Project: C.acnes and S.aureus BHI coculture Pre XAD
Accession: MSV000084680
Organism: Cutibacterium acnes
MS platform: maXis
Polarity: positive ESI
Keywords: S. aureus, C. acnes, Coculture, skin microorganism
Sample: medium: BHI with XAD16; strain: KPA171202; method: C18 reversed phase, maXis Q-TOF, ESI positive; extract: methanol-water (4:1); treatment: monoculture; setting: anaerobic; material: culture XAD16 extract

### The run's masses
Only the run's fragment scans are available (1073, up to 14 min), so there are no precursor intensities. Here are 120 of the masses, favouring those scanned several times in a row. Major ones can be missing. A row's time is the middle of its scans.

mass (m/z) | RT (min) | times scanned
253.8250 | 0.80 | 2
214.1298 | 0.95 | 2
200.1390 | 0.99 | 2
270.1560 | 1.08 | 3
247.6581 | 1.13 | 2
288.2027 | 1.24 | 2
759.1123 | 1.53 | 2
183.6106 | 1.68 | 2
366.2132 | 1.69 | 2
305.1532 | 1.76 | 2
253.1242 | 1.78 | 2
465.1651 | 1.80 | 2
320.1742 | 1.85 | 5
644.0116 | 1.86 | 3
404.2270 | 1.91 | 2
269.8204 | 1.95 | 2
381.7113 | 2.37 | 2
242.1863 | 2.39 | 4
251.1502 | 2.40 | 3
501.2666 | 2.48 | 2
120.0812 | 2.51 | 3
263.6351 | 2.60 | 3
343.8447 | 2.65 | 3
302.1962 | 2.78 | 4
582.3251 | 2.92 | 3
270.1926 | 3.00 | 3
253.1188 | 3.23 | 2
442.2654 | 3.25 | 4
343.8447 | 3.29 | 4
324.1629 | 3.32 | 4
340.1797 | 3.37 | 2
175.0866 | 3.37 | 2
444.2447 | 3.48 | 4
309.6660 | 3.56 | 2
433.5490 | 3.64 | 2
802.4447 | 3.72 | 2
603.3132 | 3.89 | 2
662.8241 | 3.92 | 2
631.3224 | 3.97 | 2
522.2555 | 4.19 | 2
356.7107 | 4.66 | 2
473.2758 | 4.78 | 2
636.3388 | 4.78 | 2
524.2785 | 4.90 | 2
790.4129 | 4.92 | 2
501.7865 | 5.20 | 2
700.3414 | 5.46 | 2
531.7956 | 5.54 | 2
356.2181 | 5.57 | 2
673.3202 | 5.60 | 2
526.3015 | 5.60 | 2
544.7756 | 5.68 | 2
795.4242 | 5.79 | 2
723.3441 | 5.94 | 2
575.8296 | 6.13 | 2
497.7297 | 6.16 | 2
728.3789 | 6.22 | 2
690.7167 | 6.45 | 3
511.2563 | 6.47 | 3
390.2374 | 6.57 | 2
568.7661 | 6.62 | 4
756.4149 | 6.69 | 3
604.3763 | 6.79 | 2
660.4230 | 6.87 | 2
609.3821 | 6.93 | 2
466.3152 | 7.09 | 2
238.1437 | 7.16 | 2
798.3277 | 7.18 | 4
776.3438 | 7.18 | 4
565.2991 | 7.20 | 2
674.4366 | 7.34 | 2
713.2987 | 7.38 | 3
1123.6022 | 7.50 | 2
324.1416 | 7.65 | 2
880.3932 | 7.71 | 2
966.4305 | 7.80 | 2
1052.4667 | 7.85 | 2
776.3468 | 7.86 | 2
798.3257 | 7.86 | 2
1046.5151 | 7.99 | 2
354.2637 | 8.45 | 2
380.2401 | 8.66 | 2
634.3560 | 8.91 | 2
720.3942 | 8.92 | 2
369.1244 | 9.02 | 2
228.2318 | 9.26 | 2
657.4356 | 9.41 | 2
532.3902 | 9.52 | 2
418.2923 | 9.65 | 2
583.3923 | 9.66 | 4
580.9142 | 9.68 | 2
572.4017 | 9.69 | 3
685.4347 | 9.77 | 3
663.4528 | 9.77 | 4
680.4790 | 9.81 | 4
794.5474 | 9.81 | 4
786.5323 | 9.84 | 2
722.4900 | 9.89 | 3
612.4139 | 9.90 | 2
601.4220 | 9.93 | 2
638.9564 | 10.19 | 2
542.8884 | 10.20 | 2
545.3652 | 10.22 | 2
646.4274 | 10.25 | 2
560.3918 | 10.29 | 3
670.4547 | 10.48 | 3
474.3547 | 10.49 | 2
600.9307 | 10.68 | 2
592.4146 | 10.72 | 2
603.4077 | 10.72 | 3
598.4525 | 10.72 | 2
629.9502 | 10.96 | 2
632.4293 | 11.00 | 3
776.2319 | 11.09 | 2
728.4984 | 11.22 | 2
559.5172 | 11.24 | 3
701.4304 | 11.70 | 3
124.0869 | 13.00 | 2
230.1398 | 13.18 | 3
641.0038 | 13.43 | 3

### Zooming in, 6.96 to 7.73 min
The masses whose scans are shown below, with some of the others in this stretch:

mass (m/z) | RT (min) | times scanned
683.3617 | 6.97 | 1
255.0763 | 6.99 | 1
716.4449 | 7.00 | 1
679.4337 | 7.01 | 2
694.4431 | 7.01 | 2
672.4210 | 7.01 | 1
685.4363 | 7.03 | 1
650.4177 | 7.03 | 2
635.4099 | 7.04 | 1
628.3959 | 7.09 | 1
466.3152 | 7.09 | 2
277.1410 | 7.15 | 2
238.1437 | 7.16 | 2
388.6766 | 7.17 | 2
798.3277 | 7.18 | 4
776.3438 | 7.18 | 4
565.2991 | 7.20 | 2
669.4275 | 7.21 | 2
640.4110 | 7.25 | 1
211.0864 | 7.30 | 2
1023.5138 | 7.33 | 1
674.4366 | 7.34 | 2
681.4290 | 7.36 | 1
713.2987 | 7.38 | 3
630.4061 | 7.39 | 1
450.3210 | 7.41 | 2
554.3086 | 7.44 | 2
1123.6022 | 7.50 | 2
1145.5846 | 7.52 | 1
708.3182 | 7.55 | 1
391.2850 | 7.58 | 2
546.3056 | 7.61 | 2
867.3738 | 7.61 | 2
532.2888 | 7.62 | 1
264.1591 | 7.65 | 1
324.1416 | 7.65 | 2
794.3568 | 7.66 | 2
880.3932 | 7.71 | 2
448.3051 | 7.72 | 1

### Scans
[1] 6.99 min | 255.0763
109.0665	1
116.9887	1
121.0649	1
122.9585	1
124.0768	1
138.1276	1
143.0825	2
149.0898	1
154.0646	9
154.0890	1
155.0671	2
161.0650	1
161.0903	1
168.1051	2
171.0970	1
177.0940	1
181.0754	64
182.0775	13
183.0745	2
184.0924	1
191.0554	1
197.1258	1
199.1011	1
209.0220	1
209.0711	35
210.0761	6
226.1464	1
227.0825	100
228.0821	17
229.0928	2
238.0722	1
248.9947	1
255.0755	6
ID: C14H11N2O3+; most likely C14H10N2O3 as [M+H]+. No structure assigned.
Structure candidates for C14H10N2O3 [M+H]+, most likely first: 9H-Pyrido(3,4-b)indole-3-carboxylic acid, 1-acetyl-, CC(=O)c1nc(C(=O)O)cc2c1[nH]c1ccccc12: 15% | O=C(O)c1cc2c([nH]c3ccccc32)c(C=CO)n1 (in silico): 10% | not listed: 75%
Fragment ions: 154.0646 C11H8N+ | 181.0754 C12H9N2+ | 209.0711 C13H9N2O+ | 227.0825 C13H11N2O2+ | 255.0755 C14H11N2O3+ (precursor)

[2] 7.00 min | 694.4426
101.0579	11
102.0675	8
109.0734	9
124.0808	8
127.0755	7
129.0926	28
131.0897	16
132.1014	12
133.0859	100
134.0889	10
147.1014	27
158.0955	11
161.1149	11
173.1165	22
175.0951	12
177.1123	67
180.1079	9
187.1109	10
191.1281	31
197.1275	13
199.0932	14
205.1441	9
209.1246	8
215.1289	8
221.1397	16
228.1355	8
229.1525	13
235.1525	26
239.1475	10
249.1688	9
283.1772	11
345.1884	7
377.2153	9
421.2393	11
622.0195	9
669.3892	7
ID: Low-mass fragments fit 147.1014 C7H15O3+, 133.0859 C6H13O3+, 127.0755 C7H11O2+.

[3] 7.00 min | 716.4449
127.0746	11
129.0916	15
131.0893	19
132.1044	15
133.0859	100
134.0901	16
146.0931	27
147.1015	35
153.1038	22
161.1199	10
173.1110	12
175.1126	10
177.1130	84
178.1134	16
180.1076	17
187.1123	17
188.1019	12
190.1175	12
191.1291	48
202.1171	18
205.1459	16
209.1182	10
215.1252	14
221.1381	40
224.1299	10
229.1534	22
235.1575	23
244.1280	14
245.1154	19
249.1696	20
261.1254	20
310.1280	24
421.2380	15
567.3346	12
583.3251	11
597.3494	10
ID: Low-mass fragments fit 147.1015 C7H15O3+, 133.0859 C6H13O3+, 129.0916 C7H13O2+.

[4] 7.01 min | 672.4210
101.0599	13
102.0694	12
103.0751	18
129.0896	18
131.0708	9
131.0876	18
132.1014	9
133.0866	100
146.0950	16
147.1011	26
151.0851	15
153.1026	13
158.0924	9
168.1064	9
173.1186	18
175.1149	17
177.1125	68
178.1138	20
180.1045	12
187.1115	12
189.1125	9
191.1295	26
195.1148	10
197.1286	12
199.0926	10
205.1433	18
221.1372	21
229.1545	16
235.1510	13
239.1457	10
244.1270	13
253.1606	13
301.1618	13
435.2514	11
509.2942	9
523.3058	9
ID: Low-mass fragments fit 158.0924 C6H12N3O2+, 153.1026 C8H13N2O+, 131.0708 C6H11O3+, 103.0751 C5H11O2+, 101.0599 C5H9O2+.

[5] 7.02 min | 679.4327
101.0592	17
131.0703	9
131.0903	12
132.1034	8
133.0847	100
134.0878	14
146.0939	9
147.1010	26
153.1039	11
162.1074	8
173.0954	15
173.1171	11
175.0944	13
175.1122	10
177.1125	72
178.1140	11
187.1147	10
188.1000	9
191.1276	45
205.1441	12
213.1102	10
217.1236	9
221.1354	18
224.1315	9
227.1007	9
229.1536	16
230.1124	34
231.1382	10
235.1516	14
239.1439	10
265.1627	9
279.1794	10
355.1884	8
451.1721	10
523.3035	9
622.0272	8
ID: Low-mass fragments fit 173.1171 C9H17O3+, 131.0703 C6H11O3+.

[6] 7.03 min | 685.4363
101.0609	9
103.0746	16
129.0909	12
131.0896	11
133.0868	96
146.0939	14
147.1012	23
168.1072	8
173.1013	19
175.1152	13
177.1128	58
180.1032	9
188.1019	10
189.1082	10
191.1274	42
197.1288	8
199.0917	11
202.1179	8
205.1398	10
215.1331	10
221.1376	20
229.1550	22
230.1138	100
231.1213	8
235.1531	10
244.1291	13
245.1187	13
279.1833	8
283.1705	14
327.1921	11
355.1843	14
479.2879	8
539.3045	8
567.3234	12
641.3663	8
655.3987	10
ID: Low-mass fragments fit 147.1012 C7H15O3+, 129.0909 C7H13O2+.

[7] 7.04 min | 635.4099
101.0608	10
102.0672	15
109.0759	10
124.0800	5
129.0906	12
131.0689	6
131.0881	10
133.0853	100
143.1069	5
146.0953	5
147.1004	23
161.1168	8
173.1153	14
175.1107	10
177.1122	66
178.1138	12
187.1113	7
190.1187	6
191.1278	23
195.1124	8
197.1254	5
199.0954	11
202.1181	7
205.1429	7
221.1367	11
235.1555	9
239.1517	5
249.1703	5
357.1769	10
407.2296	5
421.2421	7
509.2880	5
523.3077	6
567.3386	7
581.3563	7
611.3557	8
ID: Low-mass fragments fit 143.1069 C8H15O2+, 129.0906 C7H13O2+, 109.0759 C6H9N2+.

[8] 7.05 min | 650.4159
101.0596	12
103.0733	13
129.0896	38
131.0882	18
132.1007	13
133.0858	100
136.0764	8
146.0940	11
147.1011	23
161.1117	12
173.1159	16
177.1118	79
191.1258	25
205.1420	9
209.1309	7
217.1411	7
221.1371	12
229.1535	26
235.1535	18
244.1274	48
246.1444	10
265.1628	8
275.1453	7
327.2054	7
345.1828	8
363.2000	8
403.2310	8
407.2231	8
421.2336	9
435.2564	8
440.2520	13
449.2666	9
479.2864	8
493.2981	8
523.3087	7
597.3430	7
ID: Low-mass fragments fit 133.0858 C6H13O3+, 101.0596 C5H9O2+.

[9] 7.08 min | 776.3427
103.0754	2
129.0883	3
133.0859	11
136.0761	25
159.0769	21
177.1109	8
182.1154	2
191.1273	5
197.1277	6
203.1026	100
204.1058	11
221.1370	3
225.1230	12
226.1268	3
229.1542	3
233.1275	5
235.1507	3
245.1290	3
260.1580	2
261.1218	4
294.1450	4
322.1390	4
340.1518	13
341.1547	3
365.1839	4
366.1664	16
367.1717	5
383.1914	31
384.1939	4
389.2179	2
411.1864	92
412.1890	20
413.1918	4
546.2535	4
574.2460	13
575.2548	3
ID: C35H50N7O13+; most likely C35H49N7O13 as [M+H]+. No structure assigned. Likely class: Polypeptides.
Structure candidates for C35H49N7O13 [M+H]+, most likely first: CC(C)CC(NC(=O)C1CCC(=O)N1)C(=O)NC(CC(=O)O)C(=O)NC(C)C(=O)NC(Cc1ccc(O)cc1)C(=O)N1CCCC1C(=O)NC(CO)C(=O)O (in silico): 10% | not listed: 90%
Fragment ions: 133.0859 C6H13O3+ | 136.0761 C8H10NO+ | 159.0769 C6H11N2O3+ | 191.1273 C9H19O4+ | 197.1277 C10H17N2O2+ | 203.1026 C8H15N2O4+ | 225.1230 C11H17N2O3+ | 340.1518 C16H18N7O2+ | 574.2460 C22H36N7O11+

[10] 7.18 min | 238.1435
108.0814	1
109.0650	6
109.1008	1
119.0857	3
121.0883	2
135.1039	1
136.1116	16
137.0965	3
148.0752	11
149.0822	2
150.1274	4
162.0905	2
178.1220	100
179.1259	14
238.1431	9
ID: C13H20NO3+; most likely C13H19NO3 as [M+H]+. No structure assigned.
Fragment ions: 109.0650 C7H9O+ | 136.1116 C9H14N+ | 148.0752 C9H10NO+ | 178.1220 C11H16NO+ | 238.1431 C13H20NO3+ (precursor)

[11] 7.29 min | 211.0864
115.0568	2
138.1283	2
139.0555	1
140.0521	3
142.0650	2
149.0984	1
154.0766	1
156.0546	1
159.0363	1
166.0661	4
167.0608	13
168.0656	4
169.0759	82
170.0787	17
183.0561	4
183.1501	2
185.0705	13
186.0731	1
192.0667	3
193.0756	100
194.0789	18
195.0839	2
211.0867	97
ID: [M+H]+ of 1-acetyl beta carboline (C13H10N2O); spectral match. CC(=O)c1nccc2c1[nH]c1ccccc12.
Fragment ions: 166.0661 C12H8N+ | 167.0608 C11H7N2+ | 169.0759 C11H9N2+ | 185.0705 C11H9N2O+ | 193.0756 C13H9N2+ | 211.0867 C13H11N2O+ (precursor)

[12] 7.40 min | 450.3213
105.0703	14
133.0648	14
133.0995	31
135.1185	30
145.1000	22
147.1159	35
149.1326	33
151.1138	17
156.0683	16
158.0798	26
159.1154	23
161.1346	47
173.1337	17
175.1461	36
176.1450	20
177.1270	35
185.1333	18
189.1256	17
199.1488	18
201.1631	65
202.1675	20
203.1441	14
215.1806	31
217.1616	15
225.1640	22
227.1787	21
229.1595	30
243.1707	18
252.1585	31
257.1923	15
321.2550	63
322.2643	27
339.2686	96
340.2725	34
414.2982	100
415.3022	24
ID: Ion formula C26H44NO5+; adduct and structure open. A better scan would help confirm this.

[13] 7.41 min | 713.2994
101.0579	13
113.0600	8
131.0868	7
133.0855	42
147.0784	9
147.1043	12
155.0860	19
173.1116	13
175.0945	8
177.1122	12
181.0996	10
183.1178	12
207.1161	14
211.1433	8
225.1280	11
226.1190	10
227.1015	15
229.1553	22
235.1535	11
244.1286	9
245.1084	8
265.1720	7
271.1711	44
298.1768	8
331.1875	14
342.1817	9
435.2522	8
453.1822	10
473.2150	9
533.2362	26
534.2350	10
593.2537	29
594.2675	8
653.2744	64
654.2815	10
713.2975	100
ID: Mass differences fit C6H12O6 to 533.2362. Low-mass fragments fit 155.0860 C12H11+, 113.0600 C6H9O2+.

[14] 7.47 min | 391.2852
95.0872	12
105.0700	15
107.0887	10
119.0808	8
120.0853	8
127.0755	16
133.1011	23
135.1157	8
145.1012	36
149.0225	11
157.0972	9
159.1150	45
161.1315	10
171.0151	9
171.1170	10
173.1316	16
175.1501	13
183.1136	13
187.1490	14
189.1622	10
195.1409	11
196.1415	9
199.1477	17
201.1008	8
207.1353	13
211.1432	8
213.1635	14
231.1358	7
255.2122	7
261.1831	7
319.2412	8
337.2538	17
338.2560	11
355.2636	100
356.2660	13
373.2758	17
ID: C24H39O4+; most likely C24H38O4 as [M+H]+. No structure assigned. A better scan would help confirm this.
Structure candidates for C24H38O4 [M+H]+, most likely first: CC(CCC(=O)O)C1CCC2C3CC(=O)C4CC(O)CCC4(C)C3CCC12C: 8% | 3beta,7beta-Dihydroxychol-5-en-24-oic Acid, CC(CCC(=O)O)C1CCC2C3C(O)C=C4CC(O)CCC4(C)C3CCC12C: 5% | not listed: 87%
Fragment ions: 105.0700 C8H9+ | 127.0755 C7H11O2+ | 133.1011 C10H13+ | 145.1012 C11H13+ | 149.0225 C8H5O3+ | 161.1315 C12H17+ | 171.1170 C13H15+ | 173.1316 C13H17+ | 187.1490 C14H19+ | 199.1477 C15H19+ | 213.1635 C16H21+ | 319.2412 C24H31+ | 337.2538 C24H33O+ | 355.2636 C24H35O2+

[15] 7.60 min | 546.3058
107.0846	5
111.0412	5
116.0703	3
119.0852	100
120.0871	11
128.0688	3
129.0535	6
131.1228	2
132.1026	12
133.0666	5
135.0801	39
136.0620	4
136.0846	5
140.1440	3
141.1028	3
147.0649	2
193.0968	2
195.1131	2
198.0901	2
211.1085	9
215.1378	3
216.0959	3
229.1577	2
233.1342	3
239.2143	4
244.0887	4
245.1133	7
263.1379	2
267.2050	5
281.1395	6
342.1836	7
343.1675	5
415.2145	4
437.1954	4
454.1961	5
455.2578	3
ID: Best ion formula, uncertain: C30H44NO8+. A better scan would help confirm this.
Fragment ions: 107.0846 C8H11+ | 119.0852 C9H11+ | 135.0801 C9H11O+

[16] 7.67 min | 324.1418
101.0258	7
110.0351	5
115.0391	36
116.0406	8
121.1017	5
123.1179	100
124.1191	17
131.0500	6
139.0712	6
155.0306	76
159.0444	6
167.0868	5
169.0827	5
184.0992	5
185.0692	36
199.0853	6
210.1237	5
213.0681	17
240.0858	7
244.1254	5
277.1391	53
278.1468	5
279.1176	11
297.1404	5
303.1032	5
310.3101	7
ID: Low-mass fragments fit 121.1017 C9H13+, 115.0391 C5H7O3+, 110.0351 C4H4N3O+.

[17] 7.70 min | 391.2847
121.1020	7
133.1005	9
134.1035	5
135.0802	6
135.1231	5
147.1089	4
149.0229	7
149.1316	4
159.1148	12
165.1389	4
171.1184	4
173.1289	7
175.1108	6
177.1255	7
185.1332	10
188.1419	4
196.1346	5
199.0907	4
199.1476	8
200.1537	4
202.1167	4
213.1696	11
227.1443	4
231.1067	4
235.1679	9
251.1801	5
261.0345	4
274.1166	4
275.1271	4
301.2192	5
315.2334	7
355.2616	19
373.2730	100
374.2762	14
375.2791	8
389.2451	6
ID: C24H39O4+; most likely C24H38O4 as [M+H]+. No structure assigned.
Fragment ions: 121.1020 C9H13+ | 133.1005 C10H13+ | 135.0802 C9H11O+ | 149.0229 C8H5O3+ | 149.1316 C11H17+ | 175.1108 C12H15O+ | 185.1332 C14H17+ | 199.1476 C15H19+ | 373.2730 C24H37O3+

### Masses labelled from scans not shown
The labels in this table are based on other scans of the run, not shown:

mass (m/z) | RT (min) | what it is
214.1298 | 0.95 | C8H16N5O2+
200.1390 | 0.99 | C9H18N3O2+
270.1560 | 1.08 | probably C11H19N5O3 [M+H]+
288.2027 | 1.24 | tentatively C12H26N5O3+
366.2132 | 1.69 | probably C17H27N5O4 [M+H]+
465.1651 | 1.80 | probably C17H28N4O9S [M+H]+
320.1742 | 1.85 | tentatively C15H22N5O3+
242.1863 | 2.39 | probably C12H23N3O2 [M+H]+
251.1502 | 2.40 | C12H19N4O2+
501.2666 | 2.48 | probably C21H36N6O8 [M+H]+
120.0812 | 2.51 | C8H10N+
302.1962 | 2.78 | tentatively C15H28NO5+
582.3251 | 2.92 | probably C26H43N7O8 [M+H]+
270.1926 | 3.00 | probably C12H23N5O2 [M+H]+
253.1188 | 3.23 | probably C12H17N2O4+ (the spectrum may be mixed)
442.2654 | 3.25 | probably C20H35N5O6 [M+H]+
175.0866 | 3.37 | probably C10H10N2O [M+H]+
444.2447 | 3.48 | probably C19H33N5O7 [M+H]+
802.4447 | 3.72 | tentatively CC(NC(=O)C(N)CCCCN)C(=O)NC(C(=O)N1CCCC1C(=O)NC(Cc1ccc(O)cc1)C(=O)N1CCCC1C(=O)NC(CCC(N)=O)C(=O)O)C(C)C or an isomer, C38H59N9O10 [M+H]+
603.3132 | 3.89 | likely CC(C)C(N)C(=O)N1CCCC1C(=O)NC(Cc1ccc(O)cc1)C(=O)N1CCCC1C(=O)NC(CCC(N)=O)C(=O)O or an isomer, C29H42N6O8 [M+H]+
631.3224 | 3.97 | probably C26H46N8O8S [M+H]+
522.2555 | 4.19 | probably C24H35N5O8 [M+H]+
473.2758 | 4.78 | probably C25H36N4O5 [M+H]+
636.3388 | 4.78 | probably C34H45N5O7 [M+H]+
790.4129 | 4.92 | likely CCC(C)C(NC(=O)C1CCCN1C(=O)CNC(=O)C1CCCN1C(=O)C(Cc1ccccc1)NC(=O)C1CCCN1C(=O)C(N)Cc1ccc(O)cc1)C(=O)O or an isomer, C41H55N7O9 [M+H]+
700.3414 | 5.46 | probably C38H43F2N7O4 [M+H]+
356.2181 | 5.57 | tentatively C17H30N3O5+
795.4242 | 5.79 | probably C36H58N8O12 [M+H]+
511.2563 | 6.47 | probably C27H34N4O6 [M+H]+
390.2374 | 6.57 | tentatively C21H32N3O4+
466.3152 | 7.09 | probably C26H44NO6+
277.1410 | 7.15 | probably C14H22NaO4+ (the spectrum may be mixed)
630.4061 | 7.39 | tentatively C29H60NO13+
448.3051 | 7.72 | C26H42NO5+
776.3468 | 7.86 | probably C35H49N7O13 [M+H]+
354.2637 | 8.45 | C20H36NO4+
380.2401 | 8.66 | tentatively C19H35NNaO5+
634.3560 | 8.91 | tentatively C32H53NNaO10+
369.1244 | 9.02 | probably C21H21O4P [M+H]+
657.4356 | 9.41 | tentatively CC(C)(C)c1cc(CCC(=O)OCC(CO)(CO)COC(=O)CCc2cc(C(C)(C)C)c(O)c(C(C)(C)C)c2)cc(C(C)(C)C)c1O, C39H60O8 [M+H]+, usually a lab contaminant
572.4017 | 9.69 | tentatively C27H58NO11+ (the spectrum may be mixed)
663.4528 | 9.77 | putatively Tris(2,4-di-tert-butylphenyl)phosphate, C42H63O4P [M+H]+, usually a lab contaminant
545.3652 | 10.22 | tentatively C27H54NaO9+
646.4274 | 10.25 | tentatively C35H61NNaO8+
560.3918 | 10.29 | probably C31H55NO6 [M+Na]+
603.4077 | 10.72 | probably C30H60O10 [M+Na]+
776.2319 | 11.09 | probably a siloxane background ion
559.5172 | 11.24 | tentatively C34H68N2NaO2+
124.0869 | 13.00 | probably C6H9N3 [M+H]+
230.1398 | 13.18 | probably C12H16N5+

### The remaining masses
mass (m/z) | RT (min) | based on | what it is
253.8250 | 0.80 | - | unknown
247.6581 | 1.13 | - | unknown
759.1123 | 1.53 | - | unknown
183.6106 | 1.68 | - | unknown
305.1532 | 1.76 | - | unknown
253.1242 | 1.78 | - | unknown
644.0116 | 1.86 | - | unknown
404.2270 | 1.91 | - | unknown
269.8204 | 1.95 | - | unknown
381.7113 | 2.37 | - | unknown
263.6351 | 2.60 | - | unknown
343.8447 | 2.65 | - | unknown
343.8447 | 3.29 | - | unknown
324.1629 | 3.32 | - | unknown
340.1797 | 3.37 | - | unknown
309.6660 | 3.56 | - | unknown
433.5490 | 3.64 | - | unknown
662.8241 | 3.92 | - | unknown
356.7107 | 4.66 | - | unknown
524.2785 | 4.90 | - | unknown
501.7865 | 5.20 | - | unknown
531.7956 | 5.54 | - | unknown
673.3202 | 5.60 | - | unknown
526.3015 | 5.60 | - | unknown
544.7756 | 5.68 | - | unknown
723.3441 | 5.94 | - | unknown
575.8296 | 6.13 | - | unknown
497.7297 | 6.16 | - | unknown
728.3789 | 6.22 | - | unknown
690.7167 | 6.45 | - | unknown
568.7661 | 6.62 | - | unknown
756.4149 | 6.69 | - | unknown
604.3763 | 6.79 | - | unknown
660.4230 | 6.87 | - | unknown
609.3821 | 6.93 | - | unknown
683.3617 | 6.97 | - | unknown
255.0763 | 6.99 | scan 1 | probably C14H10N2O3 [M+H]+
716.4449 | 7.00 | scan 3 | unknown
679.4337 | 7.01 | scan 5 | unknown
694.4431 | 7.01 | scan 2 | unknown
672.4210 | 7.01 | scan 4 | unknown
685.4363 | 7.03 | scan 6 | unknown
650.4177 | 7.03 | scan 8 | unknown
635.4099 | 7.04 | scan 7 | unknown
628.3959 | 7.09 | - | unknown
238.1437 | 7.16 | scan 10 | probably C13H19NO3 [M+H]+
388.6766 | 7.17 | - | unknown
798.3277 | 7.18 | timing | probably [M+Na]+ of the molecule that gives 776.3438 (C35H49N7O13)
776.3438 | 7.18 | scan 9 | probably C35H49N7O13 [M+H]+
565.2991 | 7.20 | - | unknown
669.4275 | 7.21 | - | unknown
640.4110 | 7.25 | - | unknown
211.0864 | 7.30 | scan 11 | putatively 1-acetyl beta carboline, C13H10N2O [M+H]+
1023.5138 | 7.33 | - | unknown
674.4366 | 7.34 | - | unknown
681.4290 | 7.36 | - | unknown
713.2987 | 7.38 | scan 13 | unknown
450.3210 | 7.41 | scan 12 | probably C26H44NO5+
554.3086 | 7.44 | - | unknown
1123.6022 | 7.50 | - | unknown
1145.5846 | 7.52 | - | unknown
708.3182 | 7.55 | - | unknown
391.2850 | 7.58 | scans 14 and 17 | probably C24H38O4 [M+H]+
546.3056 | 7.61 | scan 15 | tentatively C30H44NO8+
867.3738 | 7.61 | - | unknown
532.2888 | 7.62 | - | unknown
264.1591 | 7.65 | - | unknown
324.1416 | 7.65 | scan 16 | unknown
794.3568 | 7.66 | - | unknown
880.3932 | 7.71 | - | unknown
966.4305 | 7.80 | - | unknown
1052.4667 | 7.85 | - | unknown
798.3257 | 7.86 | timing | probably [M+Na]+ of the molecule that gives 776.3468 (C35H49N7O13)
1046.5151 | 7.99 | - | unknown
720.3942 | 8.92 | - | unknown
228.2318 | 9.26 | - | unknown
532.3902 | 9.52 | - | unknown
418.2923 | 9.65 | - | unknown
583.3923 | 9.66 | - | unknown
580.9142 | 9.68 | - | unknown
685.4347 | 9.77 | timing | probably [M+Na]+ of the molecule that gives 663.4528 (putatively Tris(2,4-di-tert-butylphenyl)phosphate), usually a lab contaminant
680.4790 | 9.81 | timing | probably [M+NH4]+ of the molecule that gives 663.4528 (putatively Tris(2,4-di-tert-butylphenyl)phosphate), usually a lab contaminant
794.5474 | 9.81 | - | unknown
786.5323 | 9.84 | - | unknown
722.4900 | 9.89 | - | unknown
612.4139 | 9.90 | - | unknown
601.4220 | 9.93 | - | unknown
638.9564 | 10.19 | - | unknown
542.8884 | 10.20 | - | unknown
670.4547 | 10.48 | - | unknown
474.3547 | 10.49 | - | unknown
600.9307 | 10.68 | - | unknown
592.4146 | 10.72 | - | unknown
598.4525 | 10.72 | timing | probably [M+NH4]+ of the molecule that gives 603.4077 (C30H60O10)
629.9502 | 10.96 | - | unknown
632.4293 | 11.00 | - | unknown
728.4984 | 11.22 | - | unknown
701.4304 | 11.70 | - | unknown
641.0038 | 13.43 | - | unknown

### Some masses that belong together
- At 7.18 min, 2 masses probably come from one molecule, C35H49N7O13: 776.3438 [M+H]+ and 798.3277 [M+Na]+.
- At 7.86 min, 2 masses probably come from one molecule, C35H49N7O13: 776.3468 [M+H]+ and 798.3257 [M+Na]+.
- At 9.77 min, 3 masses probably come from one molecule, putatively Tris(2,4-di-tert-butylphenyl)phosphate (C42H63O4P), usually a lab contaminant: 663.4528 [M+H]+, 685.4347 [M+Na]+ and 680.4790 [M+NH4]+.
- At 10.72 min, 2 masses probably come from one molecule, C30H60O10: 603.4077 [M+Na]+ and 598.4525 [M+NH4]+.